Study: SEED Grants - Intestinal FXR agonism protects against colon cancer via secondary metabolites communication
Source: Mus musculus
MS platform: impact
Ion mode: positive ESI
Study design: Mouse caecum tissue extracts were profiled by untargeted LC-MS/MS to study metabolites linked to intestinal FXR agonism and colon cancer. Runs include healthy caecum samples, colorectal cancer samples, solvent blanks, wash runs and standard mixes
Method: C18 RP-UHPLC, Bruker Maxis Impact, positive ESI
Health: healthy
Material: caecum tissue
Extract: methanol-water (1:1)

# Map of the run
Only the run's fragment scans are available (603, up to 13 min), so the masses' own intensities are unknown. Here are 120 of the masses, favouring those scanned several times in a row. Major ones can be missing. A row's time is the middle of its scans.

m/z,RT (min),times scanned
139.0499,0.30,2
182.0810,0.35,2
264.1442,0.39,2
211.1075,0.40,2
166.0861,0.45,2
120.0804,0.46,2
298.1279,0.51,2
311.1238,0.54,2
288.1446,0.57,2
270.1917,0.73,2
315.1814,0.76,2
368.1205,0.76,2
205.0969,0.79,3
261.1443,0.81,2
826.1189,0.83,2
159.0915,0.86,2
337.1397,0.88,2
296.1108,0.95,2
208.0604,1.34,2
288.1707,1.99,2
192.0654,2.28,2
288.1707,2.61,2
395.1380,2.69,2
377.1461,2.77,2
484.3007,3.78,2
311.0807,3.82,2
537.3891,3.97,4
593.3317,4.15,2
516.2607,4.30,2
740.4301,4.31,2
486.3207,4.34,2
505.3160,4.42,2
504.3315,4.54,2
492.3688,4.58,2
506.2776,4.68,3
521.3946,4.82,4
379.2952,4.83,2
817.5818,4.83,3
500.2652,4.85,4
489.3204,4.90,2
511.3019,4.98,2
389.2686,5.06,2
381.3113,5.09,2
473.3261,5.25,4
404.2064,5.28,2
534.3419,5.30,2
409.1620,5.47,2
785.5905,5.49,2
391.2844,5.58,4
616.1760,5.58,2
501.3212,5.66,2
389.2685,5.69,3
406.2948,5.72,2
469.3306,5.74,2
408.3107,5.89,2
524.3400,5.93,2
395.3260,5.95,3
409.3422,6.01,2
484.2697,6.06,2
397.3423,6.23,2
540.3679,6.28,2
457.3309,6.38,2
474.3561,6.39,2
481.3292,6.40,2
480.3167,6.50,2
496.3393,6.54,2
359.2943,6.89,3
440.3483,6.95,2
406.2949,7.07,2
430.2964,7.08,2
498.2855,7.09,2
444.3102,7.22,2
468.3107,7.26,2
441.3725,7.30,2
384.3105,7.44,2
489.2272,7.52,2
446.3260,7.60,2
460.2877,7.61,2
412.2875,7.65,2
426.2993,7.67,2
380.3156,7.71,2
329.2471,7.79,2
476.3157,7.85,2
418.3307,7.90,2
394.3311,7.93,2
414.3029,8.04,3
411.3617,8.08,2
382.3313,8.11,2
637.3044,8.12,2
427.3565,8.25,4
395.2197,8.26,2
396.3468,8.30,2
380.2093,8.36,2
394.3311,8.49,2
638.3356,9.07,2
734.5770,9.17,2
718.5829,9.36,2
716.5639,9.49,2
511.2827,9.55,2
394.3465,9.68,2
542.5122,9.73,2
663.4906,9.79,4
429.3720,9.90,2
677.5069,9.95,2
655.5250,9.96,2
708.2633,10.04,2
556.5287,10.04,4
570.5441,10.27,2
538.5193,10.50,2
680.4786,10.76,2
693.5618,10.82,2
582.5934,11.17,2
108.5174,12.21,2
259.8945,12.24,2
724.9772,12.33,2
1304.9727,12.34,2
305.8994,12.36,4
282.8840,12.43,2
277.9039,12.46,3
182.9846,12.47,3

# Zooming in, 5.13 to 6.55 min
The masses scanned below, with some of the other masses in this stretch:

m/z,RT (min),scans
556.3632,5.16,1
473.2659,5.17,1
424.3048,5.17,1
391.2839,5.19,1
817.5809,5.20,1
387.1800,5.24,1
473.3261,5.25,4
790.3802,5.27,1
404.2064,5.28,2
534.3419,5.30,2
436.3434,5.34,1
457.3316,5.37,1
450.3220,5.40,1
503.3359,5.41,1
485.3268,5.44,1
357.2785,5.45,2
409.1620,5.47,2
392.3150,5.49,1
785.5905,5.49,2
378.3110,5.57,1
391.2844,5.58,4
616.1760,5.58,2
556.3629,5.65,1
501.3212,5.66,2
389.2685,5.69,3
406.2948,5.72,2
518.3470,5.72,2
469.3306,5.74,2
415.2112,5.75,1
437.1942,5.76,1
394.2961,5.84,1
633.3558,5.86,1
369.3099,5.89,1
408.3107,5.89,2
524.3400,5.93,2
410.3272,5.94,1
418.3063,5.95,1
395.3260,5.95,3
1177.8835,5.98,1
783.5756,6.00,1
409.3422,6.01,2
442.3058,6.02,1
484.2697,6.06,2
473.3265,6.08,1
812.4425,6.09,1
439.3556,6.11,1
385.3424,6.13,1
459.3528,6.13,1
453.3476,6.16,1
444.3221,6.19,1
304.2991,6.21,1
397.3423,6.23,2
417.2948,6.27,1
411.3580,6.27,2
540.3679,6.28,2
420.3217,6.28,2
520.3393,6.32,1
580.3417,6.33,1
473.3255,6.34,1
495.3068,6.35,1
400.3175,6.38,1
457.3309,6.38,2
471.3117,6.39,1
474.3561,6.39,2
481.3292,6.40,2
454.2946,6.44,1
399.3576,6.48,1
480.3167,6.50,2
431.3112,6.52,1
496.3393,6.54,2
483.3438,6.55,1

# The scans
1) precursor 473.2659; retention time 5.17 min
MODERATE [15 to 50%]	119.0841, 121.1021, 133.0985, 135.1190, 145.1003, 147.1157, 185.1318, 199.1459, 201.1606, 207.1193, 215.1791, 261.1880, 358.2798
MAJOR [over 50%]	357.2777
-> Small ions: 145.1003 C11H13+. Formula: undetermined. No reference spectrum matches.

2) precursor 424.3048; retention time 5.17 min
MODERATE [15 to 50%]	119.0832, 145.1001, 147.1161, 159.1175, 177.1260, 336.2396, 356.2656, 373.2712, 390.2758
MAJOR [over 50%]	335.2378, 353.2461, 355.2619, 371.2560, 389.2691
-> C24H42NO5+; most likely C24H38O5 as [M+NH4]+. No structure assigned.

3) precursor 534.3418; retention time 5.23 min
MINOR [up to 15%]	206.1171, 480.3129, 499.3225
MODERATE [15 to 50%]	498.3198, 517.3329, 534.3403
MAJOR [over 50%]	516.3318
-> Tentative composition C30H48NO7+. A better scan would help confirm this. (p = 0.78).
Fragment ions: 534.3403 precursor; 516.3318 C30H46NO6+ (loss of H2O); 498.3198 C30H44NO5+ (loss of 2 H2O); 206.1171 C12H16NO2+

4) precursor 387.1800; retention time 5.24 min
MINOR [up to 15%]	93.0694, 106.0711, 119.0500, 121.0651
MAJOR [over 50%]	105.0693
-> C22H27O6+; most likely C22H26O6 as [M+H]+. No structure assigned. A better scan would help confirm this. (p = 0.86).
Fragment ions: 121.0651 C8H9O+; 105.0693 C8H9+; 93.0694 C7H9+
Candidates for C22H26O6 [M+H]+, with the chance of each: Cc1ccc(C2OC3COC(c4ccc(C)cc4)OC3C(C(O)CO)O2)cc1 (0.33); Cc1ccc(C2OCC(C(O)C(O)C3COC(c4ccc(C)cc4)O3)O2)cc1 (0.10); Cc1ccc(C2OC3COC(c4ccccc4C)OC3C(C(O)CO)O2)cc1 (0.05); Cc1cccc(C2OC3COC(c4cccc(C)c4)OC3C(C(O)CO)O2)c1 (0.04); Cc1ccccc1C1OC2COC(c3ccccc3C)OC2C(C(O)CO)O1 (0.03); something else (0.45)

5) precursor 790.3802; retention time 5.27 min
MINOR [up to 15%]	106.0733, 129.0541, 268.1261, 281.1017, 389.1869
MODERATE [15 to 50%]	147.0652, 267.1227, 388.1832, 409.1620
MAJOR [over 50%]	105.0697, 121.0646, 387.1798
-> Comes out with scan 4, and the two masses fit one molecule, C22H26O6, as [M+H]+ there and [2M+NH4]+ here. The ion is then C44H56NO12+.
Fragment ions: 387.1798 C22H27O6+; 281.1017 C14H17O6+; 267.1227 C14H19O5+; 147.0652 C6H11O4+; 129.0541 C6H9O3+; 121.0646 C8H9O+; 105.0697 C8H9+

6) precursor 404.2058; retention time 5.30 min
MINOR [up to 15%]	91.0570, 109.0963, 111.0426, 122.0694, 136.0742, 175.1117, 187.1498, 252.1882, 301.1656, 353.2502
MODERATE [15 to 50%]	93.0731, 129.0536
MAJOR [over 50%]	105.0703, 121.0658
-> Elutes with scan 4, and together they fit one molecule, C22H26O6, as [M+H]+ there and [M+NH4]+ here. So this ion is probably C22H30NO6+.
Fragment ions: 301.1656 C18H23NO3+•; 175.1117 C12H15O+; 129.0536 C6H9O3+; 105.0703 C8H9+

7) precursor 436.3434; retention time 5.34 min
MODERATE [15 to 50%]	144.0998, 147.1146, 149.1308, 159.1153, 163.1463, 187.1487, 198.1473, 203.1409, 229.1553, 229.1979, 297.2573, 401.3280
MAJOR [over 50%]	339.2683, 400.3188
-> Composition C26H46NO4+; not identified further. A better scan would help confirm this.

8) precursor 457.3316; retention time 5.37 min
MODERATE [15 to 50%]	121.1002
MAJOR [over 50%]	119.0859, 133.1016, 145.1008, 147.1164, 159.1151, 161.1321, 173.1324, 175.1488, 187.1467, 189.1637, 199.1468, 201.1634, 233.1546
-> C29H45O4+; most likely C29H44O4 as [M+H]+. No structure assigned. (p = 0.85).
Fragment ions: 201.1634 C15H21+; 199.1468 C15H19+; 189.1637 C14H21+; 187.1467 C14H19+; 173.1324 C13H17+; 161.1321 C12H17+; 147.1164 C11H15+; 145.1008 C11H13+; 133.1016 C10H13+; 121.1002 C9H13+; 119.0859 C9H11+
Candidates for C29H44O4 [M+H]+, with the chance of each: 30-Norhederagenin, C=C1CCC2(C(=O)O)CCC3(C)C(=CCC4C5(C)CCC(O)C(C)(CO)C5CCC43C)C2C1 (0.17); something else (0.83)

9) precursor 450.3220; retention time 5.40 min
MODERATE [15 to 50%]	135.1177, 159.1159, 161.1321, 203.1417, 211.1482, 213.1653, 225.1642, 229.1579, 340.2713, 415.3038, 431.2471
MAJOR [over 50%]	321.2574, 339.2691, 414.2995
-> [M+H]+ of C26H43NO5: Glycoursodeoxycholic acid, CC(CCC(=O)NCC(=O)O)C1CCC2C3C(O)CC4CC(O)CCC4(C)C3CCC12C, or an isomer much like it.

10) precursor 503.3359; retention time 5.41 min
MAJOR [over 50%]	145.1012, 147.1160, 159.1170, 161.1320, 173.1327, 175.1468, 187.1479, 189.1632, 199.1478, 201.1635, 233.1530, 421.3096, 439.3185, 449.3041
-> [M+H]+ of C30H46O6; probably ilexgeninA, CC1CCC2(C(=O)O)CCC3(C)C(=CCC4C5(C)CCC(O)C(C)(C(=O)O)C5CCC43C)C2C1(C)O or a near isomer. (p = 0.71). Likely class: Prenol lipids.
Fragment ions: 449.3041 C30H41O3+ (loss of 3 H2O); 439.3185 C29H43O3+ (loss of CH2O2 + H2O); 421.3096 C29H41O2+; 233.1530 C15H21O2+; 201.1635 C15H21+; 199.1478 C15H19+; 189.1632 C14H21+; 187.1479 C14H19+; 175.1468 C13H19+; 173.1327 C13H17+; 161.1320 C12H17+; 159.1170 C12H15+; 147.1160 C11H15+; 145.1012 C11H13+
Candidates for C30H46O6 [M+H]+, with the chance of each: ilexgeninA, CC1CCC2(C(=O)O)CCC3(C)C(=CCC4C5(C)CCC(O)C(C)(C(=O)O)C5CCC43C)C2C1(C)O (0.11); 16-Hydroxygypsogenic acid, CC1(C)CCC2(C(=O)O)C(O)CC3(C)C(=CCC4C5(C)CCC(O)C(C)(C(=O)O)C5CCC43C)C2C1 (0.05); something else (0.84)

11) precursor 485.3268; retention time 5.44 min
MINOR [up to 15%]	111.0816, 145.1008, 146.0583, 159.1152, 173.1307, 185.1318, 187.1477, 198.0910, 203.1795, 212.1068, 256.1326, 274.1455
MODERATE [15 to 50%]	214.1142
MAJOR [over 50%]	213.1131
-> Tentative composition C30H45O5+. A better scan would help confirm this.

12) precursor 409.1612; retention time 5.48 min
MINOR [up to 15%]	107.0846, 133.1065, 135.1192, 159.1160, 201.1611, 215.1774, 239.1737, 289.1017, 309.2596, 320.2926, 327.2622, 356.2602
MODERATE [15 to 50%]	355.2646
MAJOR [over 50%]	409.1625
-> Tentative composition C22H26NaO6+. A better scan would help confirm this.

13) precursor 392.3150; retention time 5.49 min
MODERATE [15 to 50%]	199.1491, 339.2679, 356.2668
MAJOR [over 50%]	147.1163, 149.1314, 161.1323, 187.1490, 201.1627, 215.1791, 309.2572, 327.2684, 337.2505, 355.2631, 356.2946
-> [M+H]+ of C24H41NO3; a weak lead is CC(CCC(N)=O)C1CCC2C3CCC4CC(O)CCC4(C)C3CC(O)C12C or something close to it. (p = 0.52). Likely class: Steroids and steroid derivatives. A better scan would help confirm this.
Fragment ions: 356.2946 C24H38NO+ (loss of 2 H2O); 339.2679 C24H35O+ (loss of 2 H2O + NH3); 327.2684 C23H35O+; 309.2572 C23H33+; 215.1791 C16H23+; 201.1627 C15H21+; 161.1323 C12H17+; 149.1314 C11H17+; 147.1163 C11H15+
Candidates for C24H41NO3 [M+H]+, with the chance of each: CC(CCC(N)=O)C1CCC2C3CCC4CC(O)CCC4(C)C3CC(O)C12C (0.31); CC(CCC(N)=O)C1CCC2C3C(O)CC4CC(O)CCC4(C)C3CCC12C (0.09); something else (0.60)

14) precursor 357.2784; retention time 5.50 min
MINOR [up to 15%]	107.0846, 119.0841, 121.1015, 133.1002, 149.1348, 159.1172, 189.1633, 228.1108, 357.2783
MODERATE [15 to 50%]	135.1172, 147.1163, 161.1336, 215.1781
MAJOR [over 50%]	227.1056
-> Composition C24H37O2+; not identified further.

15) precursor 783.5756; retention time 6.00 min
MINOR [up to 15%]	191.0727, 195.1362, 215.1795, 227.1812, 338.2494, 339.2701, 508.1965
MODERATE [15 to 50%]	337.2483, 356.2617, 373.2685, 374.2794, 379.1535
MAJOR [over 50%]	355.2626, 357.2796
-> Tentative composition C48H79O8+.

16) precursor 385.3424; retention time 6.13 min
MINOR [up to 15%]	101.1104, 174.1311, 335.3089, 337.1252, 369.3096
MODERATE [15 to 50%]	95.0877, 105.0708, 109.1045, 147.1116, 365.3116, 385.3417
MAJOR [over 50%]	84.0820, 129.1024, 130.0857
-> [M+H]+ of C22H44N2O3; a weak lead is Lys-C16:0, CCCCCCCCCCCCCCCC(=O)NC(CCCCN)C(=O)O or something close to it. (p = 0.70). Likely class: Carboxylic acids and derivatives.
Fragment ions: 385.3417 precursor; 369.3096 C21H41N2O3+ (loss of CH4); 147.1116 C6H15N2O2+; 130.0857 C6H12NO2+; 129.1024 C6H13N2O+
Candidates for C22H44N2O3 [M+H]+, with the chance of each: Lys-C16:0, CCCCCCCCCCCCCCCC(=O)NC(CCCCN)C(=O)O (0.22); 2-amino-6-(hexadecanoylamino)hexanoic acid, CCCCCCCCCCCCCCCC(=O)NCCCCC(N)C(=O)O (0.18); something else (0.60)

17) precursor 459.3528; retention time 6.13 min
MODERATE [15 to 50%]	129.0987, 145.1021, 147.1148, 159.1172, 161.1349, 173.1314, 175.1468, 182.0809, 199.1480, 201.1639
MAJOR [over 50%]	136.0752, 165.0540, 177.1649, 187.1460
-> Small ions: 136.0752 C8H10NO+. Formula: undetermined. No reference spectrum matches.

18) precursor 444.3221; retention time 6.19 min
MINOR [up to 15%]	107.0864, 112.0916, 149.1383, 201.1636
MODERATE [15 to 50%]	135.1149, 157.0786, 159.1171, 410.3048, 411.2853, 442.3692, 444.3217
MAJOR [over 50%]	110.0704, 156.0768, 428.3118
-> [M+H]+ of C26H41N3O3; a weak lead is His-C20:3, CCCCCC=CCC=CCC=CCCCCCCC(=O)NC(Cc1ncc[nH]1)C(=O)O or something close to it.

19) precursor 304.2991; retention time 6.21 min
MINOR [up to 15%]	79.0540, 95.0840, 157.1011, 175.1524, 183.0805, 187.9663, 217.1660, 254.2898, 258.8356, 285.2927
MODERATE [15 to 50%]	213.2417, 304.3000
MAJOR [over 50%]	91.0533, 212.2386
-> Tentative composition C21H38N+.

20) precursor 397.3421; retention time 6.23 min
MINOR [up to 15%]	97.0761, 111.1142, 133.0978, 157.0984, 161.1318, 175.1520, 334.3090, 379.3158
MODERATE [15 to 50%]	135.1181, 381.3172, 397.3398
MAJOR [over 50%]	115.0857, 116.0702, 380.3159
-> Probably FA 18:1 amide of ornithine, C23H44N2O3, as [M+H]+. (p = 0.76).
Fragment ions: 397.3398 precursor; 380.3159 C23H42NO3+ (loss of NH3); 334.3090 C22H40NO+ (loss of CH5NO2); 161.1318 C12H17+; 133.0978 C5H13N2O2+; 116.0702 C5H10NO2+; 115.0857 C5H11N2O+; 97.0761 C5H9N2+

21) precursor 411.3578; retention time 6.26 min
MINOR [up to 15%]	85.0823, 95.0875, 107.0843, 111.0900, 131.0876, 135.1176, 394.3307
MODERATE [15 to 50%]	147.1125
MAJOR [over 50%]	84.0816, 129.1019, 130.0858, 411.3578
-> Probably FA 18:1 amide of lysine, C24H46N2O3, as [M+H]+. (p = 0.76).
Fragment ions: 411.3578 precursor; 394.3307 C24H44NO3+ (loss of NH3); 147.1125 C6H15N2O2+; 130.0858 C6H12NO2+; 129.1019 C6H13N2O+; 107.0843 C8H11+

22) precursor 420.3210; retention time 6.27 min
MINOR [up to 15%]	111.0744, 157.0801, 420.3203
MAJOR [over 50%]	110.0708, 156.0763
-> A weak lead: FA 18:1 amide of histidine, C24H41N3O3, [M+H]+. (p = 0.54).
Fragment ions: 420.3203 precursor; 156.0763 C6H10N3O2+; 110.0708 C5H8N3+

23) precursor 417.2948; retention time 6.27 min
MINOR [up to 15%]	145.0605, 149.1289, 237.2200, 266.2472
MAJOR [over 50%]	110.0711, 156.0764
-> Tentative composition C21H41N2O6+. A better scan would help confirm this. Much of the strong signal is not assigned to this ion.

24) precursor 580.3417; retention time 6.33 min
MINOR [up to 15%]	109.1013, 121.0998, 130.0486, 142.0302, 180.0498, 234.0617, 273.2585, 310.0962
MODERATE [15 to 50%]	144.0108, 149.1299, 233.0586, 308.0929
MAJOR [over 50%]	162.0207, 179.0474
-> [M+H]+ of C30H49N3O6S; a weak lead is CC(C)=CCCC(C)=CCCC(C)=CCCC(C)=CCSCC(NC(=O)CCC(N)C(=O)O)C(=O)NCC(=O)O or something close to it. (p = 0.60). Likely class: Carboxylic acids and derivatives.
Fragment ions: 179.0474 C5H11N2O3S+; 144.0108 C5H6NO2S+; 130.0486 C5H8NO3+; 109.1013 C8H13+

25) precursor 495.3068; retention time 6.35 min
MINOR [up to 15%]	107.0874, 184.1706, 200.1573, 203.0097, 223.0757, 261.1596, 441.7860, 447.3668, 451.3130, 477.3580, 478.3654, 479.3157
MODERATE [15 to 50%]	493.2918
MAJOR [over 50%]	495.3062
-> Composition C29H44NaO5+; not identified further. This ion alone may not settle the call.

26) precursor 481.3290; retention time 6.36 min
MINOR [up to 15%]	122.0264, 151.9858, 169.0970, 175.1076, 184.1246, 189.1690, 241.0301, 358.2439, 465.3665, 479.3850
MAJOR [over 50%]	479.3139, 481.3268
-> Composition C29H46NaO4+; not identified further. This ion alone may not settle the call.

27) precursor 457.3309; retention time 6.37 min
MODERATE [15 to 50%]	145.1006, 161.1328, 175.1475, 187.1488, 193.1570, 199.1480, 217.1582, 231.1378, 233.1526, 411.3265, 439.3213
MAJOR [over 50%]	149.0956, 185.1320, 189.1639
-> C29H45O4+; most likely C29H44O4 as [M+H]+. No structure assigned. (p = 0.84).
Fragment ions: 233.1526 C15H21O2+; 231.1378 C15H19O2+; 217.1582 C15H21O+; 199.1480 C15H19+; 189.1639 C14H21+; 185.1320 C14H17+; 175.1475 C13H19+; 161.1328 C12H17+; 149.0956 C10H13O+; 145.1006 C11H13+
Candidates for C29H44O4 [M+H]+, with the chance of each: 30-Norhederagenin, C=C1CCC2(C(=O)O)CCC3(C)C(=CCC4C5(C)CCC(O)C(C)(CO)C5CCC43C)C2C1 (0.11); CC(C)=CCCC1=C2C(CC3(C)C2CC(O)C2C4(C)CCC(O)C(C)C4CCC23C)OC1=O (0.04); something else (0.85)

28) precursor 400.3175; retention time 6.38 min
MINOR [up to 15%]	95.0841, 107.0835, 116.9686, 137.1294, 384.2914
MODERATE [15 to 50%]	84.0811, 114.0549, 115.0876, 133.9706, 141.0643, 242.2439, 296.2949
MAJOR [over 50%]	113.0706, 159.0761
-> Tentative composition C21H42N3O4+. (p = 0.68). Likely class: Carboxylic acids and derivatives.
Fragment ions: 296.2949 C19H38NO+; 159.0761 C6H11N2O3+; 114.0549 C5H8NO2+; 113.0706 C5H9N2O+; 84.0811 C5H10N+

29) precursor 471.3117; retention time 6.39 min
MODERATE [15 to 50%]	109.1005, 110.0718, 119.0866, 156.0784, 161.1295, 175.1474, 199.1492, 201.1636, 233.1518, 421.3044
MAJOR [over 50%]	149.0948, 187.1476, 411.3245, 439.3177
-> Tentative composition C29H43O5+. A better scan would help confirm this. (p = 0.74).
Fragment ions: 201.1636 C15H21+; 187.1476 C14H19+; 175.1474 C13H19+; 149.0948 C10H13O+; 109.1005 C8H13+

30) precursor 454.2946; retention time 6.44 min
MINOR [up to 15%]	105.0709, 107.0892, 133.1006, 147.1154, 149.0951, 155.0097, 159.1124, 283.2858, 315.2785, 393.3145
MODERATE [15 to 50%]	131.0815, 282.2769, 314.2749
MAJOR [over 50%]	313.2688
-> Tentative composition C28H40NO4+. Much of the strong signal is not assigned to this ion.

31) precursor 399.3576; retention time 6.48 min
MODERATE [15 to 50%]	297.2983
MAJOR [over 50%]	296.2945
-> [M+H]+ of C23H46N2O3; probably pendecamaine, CCCCCCCCCCCCCCCC(=O)NCCC[N+](C)(C)CC(=O)[O-] or a near isomer. (p = 0.80). Likely class: Carboxylic acids and derivatives.
Fragment ions: 296.2945 C19H38NO+

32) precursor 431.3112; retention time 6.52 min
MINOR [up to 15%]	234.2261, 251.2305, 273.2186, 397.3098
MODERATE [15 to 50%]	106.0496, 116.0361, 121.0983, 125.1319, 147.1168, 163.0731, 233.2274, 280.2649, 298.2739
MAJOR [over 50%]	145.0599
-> Tentative composition C22H43N2O6+. (p = 0.55).
Fragment ions: 298.2739 C18H36NO2+; 147.1168 C11H15+; 145.0599 C5H9N2O3+; 125.1319 C9H17+; 116.0361 C7H4N2+•; 106.0496 C3H8NO3+

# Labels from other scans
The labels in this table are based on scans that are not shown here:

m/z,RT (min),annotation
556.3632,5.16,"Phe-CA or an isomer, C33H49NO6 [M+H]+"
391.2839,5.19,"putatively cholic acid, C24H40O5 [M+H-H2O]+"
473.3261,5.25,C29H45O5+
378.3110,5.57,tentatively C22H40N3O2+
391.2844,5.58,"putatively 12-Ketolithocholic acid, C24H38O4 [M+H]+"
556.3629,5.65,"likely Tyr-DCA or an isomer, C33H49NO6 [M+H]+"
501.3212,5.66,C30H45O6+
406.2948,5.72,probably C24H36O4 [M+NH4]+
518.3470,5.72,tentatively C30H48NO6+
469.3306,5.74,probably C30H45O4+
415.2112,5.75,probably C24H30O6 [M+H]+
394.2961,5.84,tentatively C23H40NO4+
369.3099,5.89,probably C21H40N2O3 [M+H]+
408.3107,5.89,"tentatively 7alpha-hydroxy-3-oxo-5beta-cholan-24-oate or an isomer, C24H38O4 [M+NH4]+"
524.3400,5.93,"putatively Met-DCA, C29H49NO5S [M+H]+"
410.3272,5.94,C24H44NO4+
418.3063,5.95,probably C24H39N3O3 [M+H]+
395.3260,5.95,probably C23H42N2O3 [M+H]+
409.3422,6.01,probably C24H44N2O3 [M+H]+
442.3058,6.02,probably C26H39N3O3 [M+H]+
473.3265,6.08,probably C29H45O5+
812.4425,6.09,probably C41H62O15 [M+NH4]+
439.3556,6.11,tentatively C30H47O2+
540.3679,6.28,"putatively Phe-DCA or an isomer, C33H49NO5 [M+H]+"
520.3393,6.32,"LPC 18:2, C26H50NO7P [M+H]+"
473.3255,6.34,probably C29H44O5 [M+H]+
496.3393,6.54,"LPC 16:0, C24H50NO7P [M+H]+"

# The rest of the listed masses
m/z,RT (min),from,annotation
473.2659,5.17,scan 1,unknown
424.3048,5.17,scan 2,probably C24H38O5 [M+NH4]+
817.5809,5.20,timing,probably [2M+H]+ of the molecule that gives 391.2839 (putatively cholic acid)
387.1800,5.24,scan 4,probably C22H26O6 [M+H]+
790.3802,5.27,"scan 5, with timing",probably [2M+NH4]+ of the molecule that gives 387.1800 (C22H26O6)
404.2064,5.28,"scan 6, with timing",probably [M+NH4]+ of the molecule that gives 387.1800 (C22H26O6)
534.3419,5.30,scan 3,tentatively C30H48NO7+
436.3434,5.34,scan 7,probably C26H46NO4+
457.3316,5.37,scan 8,probably C29H44O4 [M+H]+
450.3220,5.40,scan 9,"likely Glycoursodeoxycholic acid or an isomer, C26H43NO5 [M+H]+"
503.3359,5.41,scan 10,"likely ilexgeninA or an isomer, C30H46O6 [M+H]+"
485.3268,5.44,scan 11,tentatively C30H45O5+
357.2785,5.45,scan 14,probably C24H37O2+
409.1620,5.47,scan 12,tentatively C22H26NaO6+
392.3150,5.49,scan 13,"tentatively CC(CCC(N)=O)C1CCC2C3CCC4CC(O)CCC4(C)C3CC(O)C12C or an isomer, C24H41NO3 [M+H]+"
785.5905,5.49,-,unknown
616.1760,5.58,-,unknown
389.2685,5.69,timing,probably [M+H]+ of the molecule that gives 406.2948 (C24H36O4)
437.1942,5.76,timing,probably [M+Na]+ of the molecule that gives 415.2112 (C24H30O6)
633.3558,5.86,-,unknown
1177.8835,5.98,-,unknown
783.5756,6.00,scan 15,tentatively C48H79O8+
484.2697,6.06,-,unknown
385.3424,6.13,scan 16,"tentatively Lys-C16:0 or an isomer, C22H44N2O3 [M+H]+"
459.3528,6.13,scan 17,unknown
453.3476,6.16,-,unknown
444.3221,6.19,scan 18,"tentatively His-C20:3 or an isomer, C26H41N3O3 [M+H]+"
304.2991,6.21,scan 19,tentatively C21H38N+
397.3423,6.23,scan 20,"likely FA 18:1 amide of ornithine, C23H44N2O3 [M+H]+"
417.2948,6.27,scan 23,tentatively C21H41N2O6+ (the spectrum may be mixed)
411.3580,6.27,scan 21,"likely FA 18:1 amide of lysine, C24H46N2O3 [M+H]+"
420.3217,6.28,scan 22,"tentatively FA 18:1 amide of histidine, C24H41N3O3 [M+H]+"
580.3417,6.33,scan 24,"tentatively CC(C)=CCCC(C)=CCCC(C)=CCCC(C)=CCSCC(NC(=O)CCC(N)C(=O)O)C(=O)NCC(=O)O or an isomer, C30H49N3O6S [M+H]+"
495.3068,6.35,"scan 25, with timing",probably [M+Na]+ of the molecule that gives 473.3255 (C29H44O5)
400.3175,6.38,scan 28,tentatively C21H42N3O4+
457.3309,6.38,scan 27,probably C29H44O4 [M+H]+
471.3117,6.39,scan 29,tentatively C29H43O5+
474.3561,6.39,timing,probably [M+NH4]+ of the molecule that gives 457.3309 (C29H44O4)
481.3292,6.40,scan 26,probably C29H46NaO4+
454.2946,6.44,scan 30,tentatively C28H40NO4+ (the spectrum may be mixed)
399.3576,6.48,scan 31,"likely pendecamaine or an isomer, C23H46N2O3 [M+H]+, usually a lab contaminant"
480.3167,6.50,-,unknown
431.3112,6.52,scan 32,tentatively C22H43N2O6+
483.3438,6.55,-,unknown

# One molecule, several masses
- At 5.19 min, 2 masses probably come from one molecule, putatively cholic acid (C24H40O5): 391.2839 [M+H-H2O]+ and 817.5809 [2M+H]+.
- At 5.24 min, 3 masses probably come from one molecule, C22H26O6: 387.1800 [M+H]+, 404.2064 [M+NH4]+ and 790.3802 [2M+NH4]+.
- At 5.72 min, 2 masses probably come from one molecule, C24H36O4: 406.2948 [M+NH4]+ and 389.2685 [M+H]+.
- At 5.75 min, 2 masses probably come from one molecule, C24H30O6: 415.2112 [M+H]+ and 437.1942 [M+Na]+.
- At 6.34 min, 2 masses probably come from one molecule, C29H44O5: 473.3255 [M+H]+ and 495.3068 [M+Na]+.
- At 6.38 min, 2 masses probably come from one molecule, C29H44O4: 457.3309 [M+H]+ and 474.3561 [M+NH4]+.